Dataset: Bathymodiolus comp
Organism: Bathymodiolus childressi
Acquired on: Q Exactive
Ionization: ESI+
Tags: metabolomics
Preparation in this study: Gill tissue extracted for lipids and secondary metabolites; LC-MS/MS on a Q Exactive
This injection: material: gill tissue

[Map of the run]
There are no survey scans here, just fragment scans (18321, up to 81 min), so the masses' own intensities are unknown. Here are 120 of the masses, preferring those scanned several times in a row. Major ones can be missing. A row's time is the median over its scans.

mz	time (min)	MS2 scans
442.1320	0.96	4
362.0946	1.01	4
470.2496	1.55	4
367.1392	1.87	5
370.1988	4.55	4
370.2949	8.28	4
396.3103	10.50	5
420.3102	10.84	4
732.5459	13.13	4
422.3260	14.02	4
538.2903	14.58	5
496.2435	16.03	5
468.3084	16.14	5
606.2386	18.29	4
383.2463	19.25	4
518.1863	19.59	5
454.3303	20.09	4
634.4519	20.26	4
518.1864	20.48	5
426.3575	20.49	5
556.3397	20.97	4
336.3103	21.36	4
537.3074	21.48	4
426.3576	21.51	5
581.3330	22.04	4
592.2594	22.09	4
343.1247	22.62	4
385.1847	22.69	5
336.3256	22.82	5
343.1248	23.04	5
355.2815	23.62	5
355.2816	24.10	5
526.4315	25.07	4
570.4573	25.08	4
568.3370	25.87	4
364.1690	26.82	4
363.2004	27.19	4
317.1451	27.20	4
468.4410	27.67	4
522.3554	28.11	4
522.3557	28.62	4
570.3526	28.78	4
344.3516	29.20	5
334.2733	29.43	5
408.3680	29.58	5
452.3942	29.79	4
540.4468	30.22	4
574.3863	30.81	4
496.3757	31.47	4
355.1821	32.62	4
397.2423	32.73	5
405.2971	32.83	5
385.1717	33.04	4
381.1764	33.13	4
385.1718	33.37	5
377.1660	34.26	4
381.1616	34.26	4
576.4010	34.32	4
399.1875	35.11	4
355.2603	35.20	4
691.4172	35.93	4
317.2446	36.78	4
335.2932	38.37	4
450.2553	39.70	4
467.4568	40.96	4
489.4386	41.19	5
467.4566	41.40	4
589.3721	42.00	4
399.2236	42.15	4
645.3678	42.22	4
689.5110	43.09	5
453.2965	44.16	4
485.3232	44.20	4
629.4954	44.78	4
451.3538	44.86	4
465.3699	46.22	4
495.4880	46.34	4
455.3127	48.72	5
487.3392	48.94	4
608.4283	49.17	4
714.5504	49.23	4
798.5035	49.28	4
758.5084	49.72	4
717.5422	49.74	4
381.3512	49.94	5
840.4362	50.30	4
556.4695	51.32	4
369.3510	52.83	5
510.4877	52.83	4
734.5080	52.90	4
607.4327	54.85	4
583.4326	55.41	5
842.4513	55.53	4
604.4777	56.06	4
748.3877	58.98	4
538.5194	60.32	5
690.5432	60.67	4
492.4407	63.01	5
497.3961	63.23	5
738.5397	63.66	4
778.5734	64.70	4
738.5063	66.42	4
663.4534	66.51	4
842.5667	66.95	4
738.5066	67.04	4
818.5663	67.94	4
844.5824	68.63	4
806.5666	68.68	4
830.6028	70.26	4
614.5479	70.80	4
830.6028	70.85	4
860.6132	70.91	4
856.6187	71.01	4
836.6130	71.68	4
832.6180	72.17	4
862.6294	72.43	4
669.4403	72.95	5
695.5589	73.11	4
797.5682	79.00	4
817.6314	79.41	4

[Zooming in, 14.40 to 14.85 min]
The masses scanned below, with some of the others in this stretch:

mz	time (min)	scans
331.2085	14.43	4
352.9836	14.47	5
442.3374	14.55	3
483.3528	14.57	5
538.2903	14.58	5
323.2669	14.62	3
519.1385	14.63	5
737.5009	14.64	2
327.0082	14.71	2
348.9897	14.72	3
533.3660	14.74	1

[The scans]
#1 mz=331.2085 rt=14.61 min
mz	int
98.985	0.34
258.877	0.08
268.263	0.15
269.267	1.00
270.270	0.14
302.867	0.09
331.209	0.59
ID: Composition C15H32NaO6+; not identified further. This ion alone may not settle the call. Some main peaks are unassigned, so the spectrum may be mixed.

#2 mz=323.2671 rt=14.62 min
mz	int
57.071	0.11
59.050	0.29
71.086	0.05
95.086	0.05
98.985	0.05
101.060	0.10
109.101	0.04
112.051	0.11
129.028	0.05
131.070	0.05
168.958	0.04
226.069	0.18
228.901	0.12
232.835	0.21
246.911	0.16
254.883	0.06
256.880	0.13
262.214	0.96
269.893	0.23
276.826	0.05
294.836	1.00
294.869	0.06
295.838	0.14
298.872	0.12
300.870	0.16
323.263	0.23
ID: Ion formula probably C17H36N2NaO2+. Some main peaks are unassigned, so the spectrum may be mixed.

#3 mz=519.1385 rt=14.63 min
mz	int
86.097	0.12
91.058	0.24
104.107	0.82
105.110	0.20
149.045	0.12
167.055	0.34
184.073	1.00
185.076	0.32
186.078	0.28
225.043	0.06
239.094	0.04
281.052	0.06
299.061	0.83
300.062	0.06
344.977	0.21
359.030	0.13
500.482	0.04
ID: Likely metal adduct ion.

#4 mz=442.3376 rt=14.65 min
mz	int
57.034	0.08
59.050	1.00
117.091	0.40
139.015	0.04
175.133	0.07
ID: [M+NH4]+ of C21H44O8, probably PPG (7), CC(O)COC(C)COC(C)COC(C)COC(C)COC(C)COC(C)CO.
Ranked candidates for C21H44O8 [M+NH4]+: PPG (7), CC(O)COC(C)COC(C)COC(C)COC(C)COC(C)COC(C)CO, p=84%; CC(O)COCC(C)OCC(C)OCC(C)OCC(C)OCC(C)OCC(C)O, p=3%; not listed, p=13%
Annotated peaks: m/z 175.133 C9H19O3+; m/z 117.091 C6H13O2+; m/z 59.050 C3H7O+; m/z 57.034 C3H5O+

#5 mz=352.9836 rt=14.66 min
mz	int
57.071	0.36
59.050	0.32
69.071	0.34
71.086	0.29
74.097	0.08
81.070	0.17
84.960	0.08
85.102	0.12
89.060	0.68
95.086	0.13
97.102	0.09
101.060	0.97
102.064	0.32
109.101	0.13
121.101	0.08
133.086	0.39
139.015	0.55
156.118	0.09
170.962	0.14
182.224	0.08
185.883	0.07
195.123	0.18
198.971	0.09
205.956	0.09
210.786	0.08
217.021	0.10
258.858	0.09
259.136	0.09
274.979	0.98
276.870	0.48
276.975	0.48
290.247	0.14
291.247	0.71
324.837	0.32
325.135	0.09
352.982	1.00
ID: By mass alone: 133.086 C6H13O3+, 121.101 C9H13+, 109.101 C8H13+, 101.060 C5H9O2+, 97.102 C7H13+, 95.086 C7H11+, 89.060 C4H9O2+, 85.102 C6H13+, 81.070 C6H9+, 74.097 C4H12N+, 71.086 C5H11+, 69.071 C5H9+, 59.050 C3H7O+, 57.071 C4H9+.

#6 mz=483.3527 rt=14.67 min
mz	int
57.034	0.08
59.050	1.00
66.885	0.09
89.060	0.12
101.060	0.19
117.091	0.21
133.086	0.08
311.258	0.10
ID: Likely PPG (8), CC(O)COC(C)COC(C)COC(C)COC(C)COC(C)COC(C)COC(C)CO or a close isomer (C24H50O9, [M+H]+). Class: Organooxygen compounds.
Ranked candidates for C24H50O9 [M+H]+: PPG (8), CC(O)COC(C)COC(C)COC(C)COC(C)COC(C)COC(C)COC(C)CO, p=22%; CC(O)COC(C)COC(C)COC(C)COCC(C)OCC(C)OCC(C)OCC(C)O, p=12%; not listed, p=66%
Annotated peaks: m/z 133.086 C6H13O3+; m/z 117.091 C6H13O2+; m/z 101.060 C5H9O2+; m/z 89.060 C4H9O2+; m/z 59.050 C3H7O+; m/z 57.034 C3H5O+

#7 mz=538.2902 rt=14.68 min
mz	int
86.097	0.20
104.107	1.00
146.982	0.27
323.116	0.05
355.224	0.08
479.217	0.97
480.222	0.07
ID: A weak lead: LPC 18:4, C26H46NO7P, [M+Na]+.
Annotated peaks: m/z 479.217 C23H37NaO7P+ loss of C3H9N; m/z 146.982 C2H5NaO4P+; m/z 104.107 C5H14NO+; m/z 86.097 C5H12N+

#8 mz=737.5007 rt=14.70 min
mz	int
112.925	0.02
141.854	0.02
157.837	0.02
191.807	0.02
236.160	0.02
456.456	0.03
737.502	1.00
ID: Ion formula probably C36H74NaO13+. This ion alone may not settle the call.

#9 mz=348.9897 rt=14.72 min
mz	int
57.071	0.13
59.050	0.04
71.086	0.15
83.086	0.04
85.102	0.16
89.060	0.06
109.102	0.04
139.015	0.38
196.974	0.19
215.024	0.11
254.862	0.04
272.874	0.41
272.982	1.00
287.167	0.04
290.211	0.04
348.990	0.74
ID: Likely Tris(1-chloro-2-propyl)phosphate, CC(CCl)OP(=O)(OC(C)CCl)OC(C)CCl or a close isomer (C9H18Cl3O4P, [M+Na]+).
Ranked candidates for C9H18Cl3O4P [M+Na]+: Tris(1-chloro-2-propyl)phosphate, CC(CCl)OP(=O)(OC(C)CCl)OC(C)CCl, p=47%; Tris(3-chloropropyl) phosphate, O=P(OCCCCl)(OCCCCl)OCCCCl, p=9%; Tris(2-chloropropyl) phosphate, CC(Cl)COP(=O)(OCC(C)Cl)OCC(C)Cl, p=6%; bis(1-chloropropan-2-yl) 2-chloropropyl phosphate, CC(Cl)COP(=O)(OC(C)CCl)OC(C)CCl, p=5%; not listed, p=33%
Annotated peaks: m/z 348.990 precursor; m/z 109.102 C8H13+; m/z 85.102 C6H13+; m/z 83.086 C6H11+; m/z 71.086 C5H11+; m/z 59.050 C3H7O+; m/z 57.071 C4H9+

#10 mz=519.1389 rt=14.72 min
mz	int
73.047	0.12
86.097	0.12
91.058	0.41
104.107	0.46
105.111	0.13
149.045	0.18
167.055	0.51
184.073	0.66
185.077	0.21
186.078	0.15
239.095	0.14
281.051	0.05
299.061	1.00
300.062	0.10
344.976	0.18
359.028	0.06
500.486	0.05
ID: Likely metal adduct ion.

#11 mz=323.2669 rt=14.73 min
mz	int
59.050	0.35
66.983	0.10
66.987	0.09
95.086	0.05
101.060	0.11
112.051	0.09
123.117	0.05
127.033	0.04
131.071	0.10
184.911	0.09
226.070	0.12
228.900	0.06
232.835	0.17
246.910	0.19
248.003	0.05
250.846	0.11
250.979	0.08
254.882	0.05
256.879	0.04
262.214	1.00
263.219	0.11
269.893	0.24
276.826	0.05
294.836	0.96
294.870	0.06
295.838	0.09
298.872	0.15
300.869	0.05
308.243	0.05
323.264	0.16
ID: Ion formula probably C17H36N2NaO2+. Some main peaks are unassigned, so the spectrum may be mixed.

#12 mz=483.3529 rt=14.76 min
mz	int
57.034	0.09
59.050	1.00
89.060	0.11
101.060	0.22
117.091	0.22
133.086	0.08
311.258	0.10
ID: Tentatively PPG (8), CC(O)COC(C)COC(C)COC(C)COC(C)COC(C)COC(C)COC(C)CO (C24H50O9, [M+H]+). Class: Organooxygen compounds.
Ranked candidates for C24H50O9 [M+H]+: PPG (8), CC(O)COC(C)COC(C)COC(C)COC(C)COC(C)COC(C)COC(C)CO, p=57%; not listed, p=43%
Annotated peaks: m/z 133.086 C6H13O3+; m/z 117.091 C6H13O2+; m/z 101.060 C5H9O2+; m/z 89.060 C4H9O2+; m/z 59.050 C3H7O+; m/z 57.034 C3H5O+

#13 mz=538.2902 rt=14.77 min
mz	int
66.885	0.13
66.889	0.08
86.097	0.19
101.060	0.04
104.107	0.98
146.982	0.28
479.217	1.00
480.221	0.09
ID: A weak lead: LPC 18:4, C26H46NO7P, [M+Na]+.
Annotated peaks: m/z 479.217 C23H37NaO7P+ loss of C3H9N; m/z 146.982 C2H5NaO4P+; m/z 104.107 C5H14NO+; m/z 101.060 C5H9O2+; m/z 86.097 C5H12N+

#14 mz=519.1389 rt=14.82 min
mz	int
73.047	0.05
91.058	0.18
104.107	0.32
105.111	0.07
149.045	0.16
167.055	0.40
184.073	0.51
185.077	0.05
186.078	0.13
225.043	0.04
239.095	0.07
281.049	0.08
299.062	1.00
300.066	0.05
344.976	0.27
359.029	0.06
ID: Likely siloxane background ion.

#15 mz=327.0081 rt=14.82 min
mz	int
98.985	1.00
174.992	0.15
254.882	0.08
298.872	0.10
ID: Ion formula probably C9H19Cl3O4P+. Class: Organic phosphoric acids and derivatives.
Ranked candidates for C9H18Cl3O4P [M+H]+: Tris(1-chloro-2-propyl)phosphate, CC(CCl)OP(=O)(OC(C)CCl)OC(C)CCl, p=22%; not listed, p=78%

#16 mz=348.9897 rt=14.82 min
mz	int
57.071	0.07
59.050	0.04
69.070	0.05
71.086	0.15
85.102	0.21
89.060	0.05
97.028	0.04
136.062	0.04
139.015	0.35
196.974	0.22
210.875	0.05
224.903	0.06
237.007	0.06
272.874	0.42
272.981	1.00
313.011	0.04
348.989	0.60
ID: Composition C9H18Cl3NaO4P+; not identified further.

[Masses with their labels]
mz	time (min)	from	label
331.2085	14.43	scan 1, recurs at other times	probably C15H32NaO6+ (the spectrum may be mixed) (perhaps background, or a peak's tail)
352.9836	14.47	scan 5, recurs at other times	no label (perhaps background, or a peak's tail)
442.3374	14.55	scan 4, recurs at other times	likely PPG (7), C21H44O8 [M+NH4]+, usually a lab contaminant (perhaps background, or a peak's tail)
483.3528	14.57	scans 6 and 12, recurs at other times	likely PPG (8) or an isomer, C24H50O9 [M+H]+, usually a lab contaminant (perhaps background, or a peak's tail)
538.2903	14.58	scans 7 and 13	tentatively LPC 18:4, C26H46NO7P [M+Na]+
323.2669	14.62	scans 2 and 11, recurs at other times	tentatively C17H36N2NaO2+ (the spectrum may be mixed) (perhaps background, or a peak's tail)
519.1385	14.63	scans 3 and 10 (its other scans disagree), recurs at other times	probably a metal adduct ion (perhaps background, or a peak's tail)
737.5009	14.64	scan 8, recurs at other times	tentatively C36H74NaO13+ (perhaps background, or a peak's tail)
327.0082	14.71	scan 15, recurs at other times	tentatively C9H19Cl3O4P+ (perhaps background, or a peak's tail)
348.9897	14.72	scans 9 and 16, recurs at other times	likely Tris(1-chloro-2-propyl)phosphate or an isomer, C9H18Cl3O4P [M+Na]+, usually a lab contaminant (perhaps background, or a peak's tail)
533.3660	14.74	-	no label